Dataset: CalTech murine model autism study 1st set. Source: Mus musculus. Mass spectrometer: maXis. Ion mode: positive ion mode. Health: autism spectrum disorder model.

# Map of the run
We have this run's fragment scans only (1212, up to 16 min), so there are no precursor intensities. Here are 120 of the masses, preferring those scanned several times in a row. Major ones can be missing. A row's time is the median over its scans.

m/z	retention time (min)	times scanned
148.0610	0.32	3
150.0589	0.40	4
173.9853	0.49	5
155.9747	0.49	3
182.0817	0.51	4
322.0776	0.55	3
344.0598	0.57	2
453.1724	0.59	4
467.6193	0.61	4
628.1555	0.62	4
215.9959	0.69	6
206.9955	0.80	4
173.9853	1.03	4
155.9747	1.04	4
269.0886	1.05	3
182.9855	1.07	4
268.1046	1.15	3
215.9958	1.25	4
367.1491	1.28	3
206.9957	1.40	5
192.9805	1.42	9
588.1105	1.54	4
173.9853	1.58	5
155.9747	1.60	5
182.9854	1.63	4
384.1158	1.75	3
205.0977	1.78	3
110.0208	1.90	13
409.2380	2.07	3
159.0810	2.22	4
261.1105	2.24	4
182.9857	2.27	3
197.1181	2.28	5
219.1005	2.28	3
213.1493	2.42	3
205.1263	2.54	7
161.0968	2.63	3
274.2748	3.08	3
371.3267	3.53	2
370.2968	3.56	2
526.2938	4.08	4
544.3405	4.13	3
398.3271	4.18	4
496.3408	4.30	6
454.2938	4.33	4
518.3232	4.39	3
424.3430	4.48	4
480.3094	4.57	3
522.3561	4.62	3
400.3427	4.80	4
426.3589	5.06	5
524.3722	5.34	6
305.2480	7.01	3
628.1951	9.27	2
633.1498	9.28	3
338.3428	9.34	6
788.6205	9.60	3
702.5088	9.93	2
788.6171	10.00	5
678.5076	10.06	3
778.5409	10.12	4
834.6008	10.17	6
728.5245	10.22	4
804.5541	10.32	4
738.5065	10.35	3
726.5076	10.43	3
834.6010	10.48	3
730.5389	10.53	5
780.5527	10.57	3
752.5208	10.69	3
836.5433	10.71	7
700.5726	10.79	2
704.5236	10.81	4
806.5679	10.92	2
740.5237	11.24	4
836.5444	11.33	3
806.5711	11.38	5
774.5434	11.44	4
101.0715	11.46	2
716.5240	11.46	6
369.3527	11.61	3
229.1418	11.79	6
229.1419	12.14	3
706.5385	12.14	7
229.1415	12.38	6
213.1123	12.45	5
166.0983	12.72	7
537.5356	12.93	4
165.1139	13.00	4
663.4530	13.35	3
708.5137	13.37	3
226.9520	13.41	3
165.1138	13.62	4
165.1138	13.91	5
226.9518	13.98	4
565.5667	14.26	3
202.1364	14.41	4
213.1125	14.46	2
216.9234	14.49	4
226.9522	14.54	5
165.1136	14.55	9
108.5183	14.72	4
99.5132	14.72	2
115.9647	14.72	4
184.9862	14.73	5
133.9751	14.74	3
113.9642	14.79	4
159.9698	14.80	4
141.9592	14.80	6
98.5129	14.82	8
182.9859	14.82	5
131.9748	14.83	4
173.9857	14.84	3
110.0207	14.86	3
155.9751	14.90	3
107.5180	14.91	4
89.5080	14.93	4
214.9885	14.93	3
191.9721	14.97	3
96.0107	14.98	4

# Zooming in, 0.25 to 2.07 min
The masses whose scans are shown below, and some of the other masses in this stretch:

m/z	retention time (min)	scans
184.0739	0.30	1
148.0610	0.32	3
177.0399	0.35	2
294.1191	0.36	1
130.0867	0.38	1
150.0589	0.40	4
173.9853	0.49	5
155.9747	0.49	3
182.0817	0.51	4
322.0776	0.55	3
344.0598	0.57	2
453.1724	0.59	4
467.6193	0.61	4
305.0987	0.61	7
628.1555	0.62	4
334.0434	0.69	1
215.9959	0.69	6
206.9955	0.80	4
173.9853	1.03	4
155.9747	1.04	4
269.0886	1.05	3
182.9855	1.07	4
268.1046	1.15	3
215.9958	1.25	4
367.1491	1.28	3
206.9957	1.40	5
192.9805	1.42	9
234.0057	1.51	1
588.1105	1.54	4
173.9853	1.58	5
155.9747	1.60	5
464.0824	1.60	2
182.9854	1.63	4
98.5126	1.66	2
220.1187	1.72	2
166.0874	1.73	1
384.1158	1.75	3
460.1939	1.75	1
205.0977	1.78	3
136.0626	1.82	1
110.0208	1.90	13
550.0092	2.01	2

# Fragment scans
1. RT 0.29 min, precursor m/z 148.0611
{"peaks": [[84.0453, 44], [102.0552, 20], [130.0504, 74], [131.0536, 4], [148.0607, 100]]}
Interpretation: glutamic acid, NC(CCC(=O)O)C(=O)O; C5H9NO4, [M+H]+. No standard was run. Confidence 0.92. Class: Carboxylic acids and derivatives.
Peak assignments:
  m/z 84.0453 C4H6NO+ (loss of CH2O2 + H2O)
  m/z 102.0552 C4H8NO2+ (loss of CH2O2)
  m/z 130.0504 C5H8NO3+ (loss of H2O)
  m/z 148.0607 C5H10NO4+ precursor
Ranked candidates for C5H9NO4 [M+H]+:
  glutamic acid, NC(CCC(=O)O)C(=O)O, p=92%
  something else, p=8%

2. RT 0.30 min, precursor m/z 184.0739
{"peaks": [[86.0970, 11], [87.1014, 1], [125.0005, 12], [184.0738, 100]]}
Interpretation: Composition C5H15NO4P+; not identified further. Confidence 1.00. Class: Organic phosphoric acids and derivatives. May be an in-source fragment.
Peak assignments:
  m/z 86.0970 C5H12N+ (loss of H3PO4)
  m/z 125.0005 C2H6O4P+ (loss of C3H9N)
  m/z 184.0738 C5H15NO4P+ precursor

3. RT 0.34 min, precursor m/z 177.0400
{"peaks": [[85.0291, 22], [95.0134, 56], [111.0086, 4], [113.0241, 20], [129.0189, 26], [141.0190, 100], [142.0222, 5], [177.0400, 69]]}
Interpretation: C6H8O6, seen as [M+H]+. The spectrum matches Ascorbic acid, O=C1OC(C(O)CO)C(O)=C1O (MSI level 2). Regioisomers cannot be ruled out by MS2. Belongs to Organoheterocyclic compounds / Dihydrofurans.
Peak assignments:
  m/z 85.0291 C4H5O2+ (loss of C2H4O4)
  m/z 95.0134 C5H3O2+
  m/z 111.0086 C5H3O3+
  m/z 113.0241 C5H5O3+ (loss of CH2O2 + H2O)
  m/z 129.0189 C5H5O4+ (loss of CH4O2)
  m/z 141.0190 C6H5O4+ (loss of 2 H2O)
  m/z 177.0400 C6H9O6+ precursor

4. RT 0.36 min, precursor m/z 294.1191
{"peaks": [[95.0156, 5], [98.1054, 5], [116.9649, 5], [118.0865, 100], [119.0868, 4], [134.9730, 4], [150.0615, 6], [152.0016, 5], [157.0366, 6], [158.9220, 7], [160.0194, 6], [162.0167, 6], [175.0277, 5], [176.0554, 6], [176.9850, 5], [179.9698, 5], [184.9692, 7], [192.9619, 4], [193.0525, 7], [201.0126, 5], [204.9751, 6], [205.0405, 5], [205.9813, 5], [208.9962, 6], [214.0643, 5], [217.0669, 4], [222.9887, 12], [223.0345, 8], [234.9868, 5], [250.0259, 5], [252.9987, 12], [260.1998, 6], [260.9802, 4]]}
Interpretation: Mass differences fit C6H8O6 to 118.0865. Tentative formulas, best first: C11H20NO8+, score 0.09.

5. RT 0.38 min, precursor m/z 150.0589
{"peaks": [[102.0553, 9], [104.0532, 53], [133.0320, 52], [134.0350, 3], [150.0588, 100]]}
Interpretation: Composition C5H12NO2S+; not identified further. Confidence 1.00. Class: Carboxylic acids and derivatives.
Peak assignments:
  m/z 102.0553 C4H8NO2+ (loss of CH4S)
  m/z 104.0532 C4H10NS+ (loss of CH2O2)
  m/z 133.0320 C5H9O2S+ (loss of NH3)
  m/z 150.0588 C5H12NO2S+ precursor

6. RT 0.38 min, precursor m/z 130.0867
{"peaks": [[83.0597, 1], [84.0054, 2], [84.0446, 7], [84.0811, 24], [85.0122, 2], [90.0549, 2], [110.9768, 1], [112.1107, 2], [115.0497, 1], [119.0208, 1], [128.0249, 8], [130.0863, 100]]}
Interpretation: Tentatively cycloleucine, NC1(C(=O)O)CCCC1 (C6H11NO2, [M+H]+). Confidence 0.52. Class: Carboxylic acids and derivatives.
Peak assignments:
  m/z 84.0446 C4H6NO+ (loss of C2H6O)
  m/z 84.0811 C5H10N+ (loss of CH2O2)
  m/z 90.0549 C3H8NO2+ (loss of C3H4)
  m/z 130.0863 C6H12NO2+ precursor
Ranked candidates for C6H11NO2 [M+H]+:
  cycloleucine, NC1(C(=O)O)CCCC1, p=52%
  something else, p=48%

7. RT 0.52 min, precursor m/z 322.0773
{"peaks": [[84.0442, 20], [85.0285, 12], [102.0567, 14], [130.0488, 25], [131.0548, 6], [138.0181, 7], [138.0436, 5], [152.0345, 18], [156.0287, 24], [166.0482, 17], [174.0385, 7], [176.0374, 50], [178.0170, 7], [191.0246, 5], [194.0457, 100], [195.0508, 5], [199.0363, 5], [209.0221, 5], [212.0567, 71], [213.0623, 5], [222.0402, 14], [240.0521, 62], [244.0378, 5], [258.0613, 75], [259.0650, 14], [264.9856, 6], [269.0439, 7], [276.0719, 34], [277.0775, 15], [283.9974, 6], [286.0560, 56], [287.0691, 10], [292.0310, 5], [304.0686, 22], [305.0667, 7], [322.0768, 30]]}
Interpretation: Ion C11H16NO10+, likely [M+H]+ of C11H15NO10; structure open. Confidence 0.92. Class: Carboxylic acids and derivatives.
Peak assignments:
  m/z 84.0442 C4H6NO+
  m/z 85.0285 C4H5O2+
  m/z 102.0567 C4H8NO2+
  m/z 138.0181 C6H4NO3+
  m/z 152.0345 C7H6NO3+
  m/z 156.0287 C6H6NO4+
  m/z 194.0457 C9H8NO4+
  m/z 212.0567 C9H10NO5+
  m/z 222.0402 C10H8NO5+
  m/z 240.0521 C10H10NO6+
  m/z 258.0613 C10H12NO7+ (loss of CH2O2 + H2O)
  m/z 276.0719 C10H14NO8+ (loss of CH2O2)
  m/z 286.0560 C11H12NO8+ (loss of 2 H2O)
  m/z 292.0310 C9H10NO10+ (loss of C2H6)
  m/z 304.0686 C11H14NO9+ (loss of H2O)
  m/z 322.0768 C11H16NO10+ precursor
Ranked candidates for C11H15NO10 [M+H]+:
  O=C(O)CCC(NC(=O)CC(O)(CC(=O)O)C(=O)O)C(=O)O, p=11%
  O=C(O)CCC(NC(=O)C(O)(CC(=O)O)CC(=O)O)C(=O)O, p=6%
  O=C(O)CCC(NC(C(=O)O)C(CC(=O)O)C(=O)O)C(=O)O (in silico), p=3%
  something else, p=80%

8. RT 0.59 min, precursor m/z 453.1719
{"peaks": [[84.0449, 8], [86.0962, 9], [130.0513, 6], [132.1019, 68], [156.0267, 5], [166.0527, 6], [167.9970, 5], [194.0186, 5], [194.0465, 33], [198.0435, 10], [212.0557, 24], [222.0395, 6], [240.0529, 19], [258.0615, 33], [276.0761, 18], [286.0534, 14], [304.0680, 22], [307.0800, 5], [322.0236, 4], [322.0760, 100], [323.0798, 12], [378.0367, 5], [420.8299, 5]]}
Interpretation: Unassigned.

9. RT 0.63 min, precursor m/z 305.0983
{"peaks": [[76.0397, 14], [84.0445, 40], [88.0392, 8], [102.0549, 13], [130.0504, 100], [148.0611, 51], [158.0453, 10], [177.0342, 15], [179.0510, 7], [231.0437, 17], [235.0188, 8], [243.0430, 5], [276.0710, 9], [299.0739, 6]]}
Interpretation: Composition C11H17N2O8+; not identified further. Confidence 0.93.
Peak assignments:
  m/z 76.0397 C2H6NO2+
  m/z 84.0445 C4H6NO+
  m/z 88.0392 C3H6NO2+
  m/z 102.0549 C4H8NO2+
  m/z 130.0504 C5H8NO3+
  m/z 148.0611 C5H10NO4+
  m/z 158.0453 C6H8NO4+
  m/z 276.0710 C10H14NO8+ (loss of CH3N)

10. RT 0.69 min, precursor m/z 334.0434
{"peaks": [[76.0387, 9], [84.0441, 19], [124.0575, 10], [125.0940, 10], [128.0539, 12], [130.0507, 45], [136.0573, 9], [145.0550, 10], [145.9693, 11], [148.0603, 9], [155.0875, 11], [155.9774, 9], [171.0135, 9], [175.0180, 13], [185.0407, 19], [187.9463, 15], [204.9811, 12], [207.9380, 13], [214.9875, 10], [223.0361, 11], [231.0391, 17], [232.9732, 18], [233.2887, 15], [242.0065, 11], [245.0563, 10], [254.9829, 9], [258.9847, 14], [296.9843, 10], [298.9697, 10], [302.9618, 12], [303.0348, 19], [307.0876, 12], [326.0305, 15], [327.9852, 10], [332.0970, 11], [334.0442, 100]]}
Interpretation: Not annotated.

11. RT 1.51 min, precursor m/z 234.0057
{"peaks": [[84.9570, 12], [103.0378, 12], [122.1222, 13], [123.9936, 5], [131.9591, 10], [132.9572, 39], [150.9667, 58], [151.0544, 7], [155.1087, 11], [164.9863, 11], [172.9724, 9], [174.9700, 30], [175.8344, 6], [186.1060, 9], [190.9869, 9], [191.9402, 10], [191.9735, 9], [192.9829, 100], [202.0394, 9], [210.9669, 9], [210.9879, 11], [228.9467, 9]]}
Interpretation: Tentative composition C7H8NO6S+. Another ion of the same compound would help confirm this. Some main peaks are unassigned, so the spectrum may be mixed.

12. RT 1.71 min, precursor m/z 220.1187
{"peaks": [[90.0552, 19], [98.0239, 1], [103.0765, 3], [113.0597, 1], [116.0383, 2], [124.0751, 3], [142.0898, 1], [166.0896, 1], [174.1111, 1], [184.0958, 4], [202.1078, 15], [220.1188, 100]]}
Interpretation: Neutral formula C9H17NO5 ([M+H]+); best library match pantothenic acid, SMILES O=C(O)CCNC(=O)C(O)C(C)(C)CO. Class: Organic oxygen compounds > Organooxygen compounds.
Peak assignments:
  m/z 90.0552 C3H8NO2+
  m/z 98.0239 C4H4NO2+
  m/z 103.0765 C5H11O2+
  m/z 124.0751 C7H10NO+
  m/z 202.1078 C9H16NO4+ (loss of H2O)
  m/z 220.1188 C9H18NO5+ precursor

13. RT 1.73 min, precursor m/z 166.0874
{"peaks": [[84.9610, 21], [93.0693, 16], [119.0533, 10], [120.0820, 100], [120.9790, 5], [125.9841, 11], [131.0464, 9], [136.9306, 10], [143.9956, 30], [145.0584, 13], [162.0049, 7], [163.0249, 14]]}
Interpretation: Composition C9H12NO2+; not identified further. Confidence 0.99.
Peak assignments:
  m/z 93.0693 C7H9+ (loss of C2H3NO2)
  m/z 120.0820 C8H10N+ (loss of CH2O2)

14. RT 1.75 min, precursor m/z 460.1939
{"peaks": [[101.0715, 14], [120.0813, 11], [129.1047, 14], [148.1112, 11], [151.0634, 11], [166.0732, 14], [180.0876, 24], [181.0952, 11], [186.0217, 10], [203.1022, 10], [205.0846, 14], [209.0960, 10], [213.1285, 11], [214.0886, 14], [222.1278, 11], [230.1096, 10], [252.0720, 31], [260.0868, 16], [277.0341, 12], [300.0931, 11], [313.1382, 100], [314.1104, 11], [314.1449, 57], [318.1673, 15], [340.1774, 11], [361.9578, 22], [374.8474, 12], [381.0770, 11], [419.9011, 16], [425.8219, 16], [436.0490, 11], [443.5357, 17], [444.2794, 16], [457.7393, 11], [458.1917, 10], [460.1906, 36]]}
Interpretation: Tentatively 5-methyltetrahydrofolic acid, CN1c2c(nc(N)[nH]c2=O)NCC1CNc1ccc(C(=O)NC(CCC(=O)O)C(=O)O)cc1 (C20H25N7O6, [M+H]+). Confidence 0.59.
Peak assignments:
  m/z 101.0715 C4H9N2O+
  m/z 120.0813 C8H10N+
  m/z 181.0952 C4H13N4O4+
  m/z 213.1285 C15H17O+
  m/z 214.0886 C13H12NO2+
  m/z 222.1278 C16H16N+
  m/z 277.0341 C9H5N6O5+
  m/z 300.0931 C10H14N5O6+
  m/z 314.1104 C11H16N5O6+
Ranked candidates for C20H25N7O6 [M+H]+:
  5-methyltetrahydrofolic acid, CN1c2c(nc(N)[nH]c2=O)NCC1CNc1ccc(C(=O)NC(CCC(=O)O)C(=O)O)cc1, p=59%
  Nc1nc2c(c(=O)[nH]1)NC(CCNc1ccc(C(=O)NC(CCC(=O)O)C(=O)O)cc1)CN2, p=14%
  something else, p=27%

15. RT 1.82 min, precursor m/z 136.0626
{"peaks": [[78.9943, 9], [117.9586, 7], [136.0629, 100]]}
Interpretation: Tentative composition C5H6N5+. This scan alone may not settle the call.

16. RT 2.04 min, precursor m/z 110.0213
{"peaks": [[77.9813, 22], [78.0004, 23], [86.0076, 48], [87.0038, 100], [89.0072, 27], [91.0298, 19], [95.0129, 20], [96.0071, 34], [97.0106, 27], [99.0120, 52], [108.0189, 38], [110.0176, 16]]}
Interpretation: Reads as inorganic or metal-containing ion. This scan alone may not settle the call. Confidence 0.90.

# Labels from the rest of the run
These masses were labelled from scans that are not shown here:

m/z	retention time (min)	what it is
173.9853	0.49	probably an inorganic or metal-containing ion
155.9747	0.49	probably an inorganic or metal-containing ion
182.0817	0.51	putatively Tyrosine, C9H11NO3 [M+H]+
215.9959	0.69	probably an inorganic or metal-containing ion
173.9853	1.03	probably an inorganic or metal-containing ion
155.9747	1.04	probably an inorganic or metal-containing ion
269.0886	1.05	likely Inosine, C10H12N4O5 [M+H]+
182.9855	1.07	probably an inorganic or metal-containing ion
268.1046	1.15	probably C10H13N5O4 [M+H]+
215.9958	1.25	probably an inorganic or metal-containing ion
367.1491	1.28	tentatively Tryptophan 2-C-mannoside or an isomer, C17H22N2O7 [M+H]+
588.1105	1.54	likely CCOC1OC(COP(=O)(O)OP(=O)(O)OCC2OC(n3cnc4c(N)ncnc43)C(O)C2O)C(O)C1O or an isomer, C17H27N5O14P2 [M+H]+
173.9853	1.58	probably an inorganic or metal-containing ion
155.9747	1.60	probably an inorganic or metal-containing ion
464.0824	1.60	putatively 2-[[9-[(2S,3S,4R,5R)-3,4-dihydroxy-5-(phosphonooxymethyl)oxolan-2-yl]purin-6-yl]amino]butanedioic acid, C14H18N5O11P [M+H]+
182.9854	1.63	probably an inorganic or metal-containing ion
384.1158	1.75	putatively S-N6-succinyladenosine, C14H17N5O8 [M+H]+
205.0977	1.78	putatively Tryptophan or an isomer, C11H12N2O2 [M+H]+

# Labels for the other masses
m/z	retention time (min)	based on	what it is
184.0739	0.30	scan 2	C5H15NO4P+
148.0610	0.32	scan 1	glutamic acid, C5H9NO4 [M+H]+
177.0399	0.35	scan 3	putatively Ascorbic acid, C6H8O6 [M+H]+
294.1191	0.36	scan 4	unknown
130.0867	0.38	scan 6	tentatively cycloleucine, C6H11NO2 [M+H]+
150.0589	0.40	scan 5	C5H12NO2S+
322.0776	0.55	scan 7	probably C11H15NO10 [M+H]+
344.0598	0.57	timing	probably [M+Na]+ of the molecule that gives 322.0776 (C11H15NO10)
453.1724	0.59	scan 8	unknown
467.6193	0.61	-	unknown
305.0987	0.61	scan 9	C11H17N2O8+
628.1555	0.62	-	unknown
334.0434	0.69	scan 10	unknown
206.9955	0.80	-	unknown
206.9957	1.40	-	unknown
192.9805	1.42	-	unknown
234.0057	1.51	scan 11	tentatively C7H8NO6S+ (the spectrum may be mixed)
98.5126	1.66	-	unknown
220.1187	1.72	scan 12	putatively pantothenic acid, C9H17NO5 [M+H]+
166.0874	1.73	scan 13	C9H12NO2+
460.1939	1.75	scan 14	tentatively 5-methyltetrahydrofolic acid, C20H25N7O6 [M+H]+
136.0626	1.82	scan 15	tentatively C5H6N5+
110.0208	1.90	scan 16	probably an inorganic or metal-containing ion
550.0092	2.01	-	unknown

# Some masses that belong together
- At 0.55 min, 2 masses probably come from one molecule, C11H15NO10: 322.0776 [M+H]+ and 344.0598 [M+Na]+.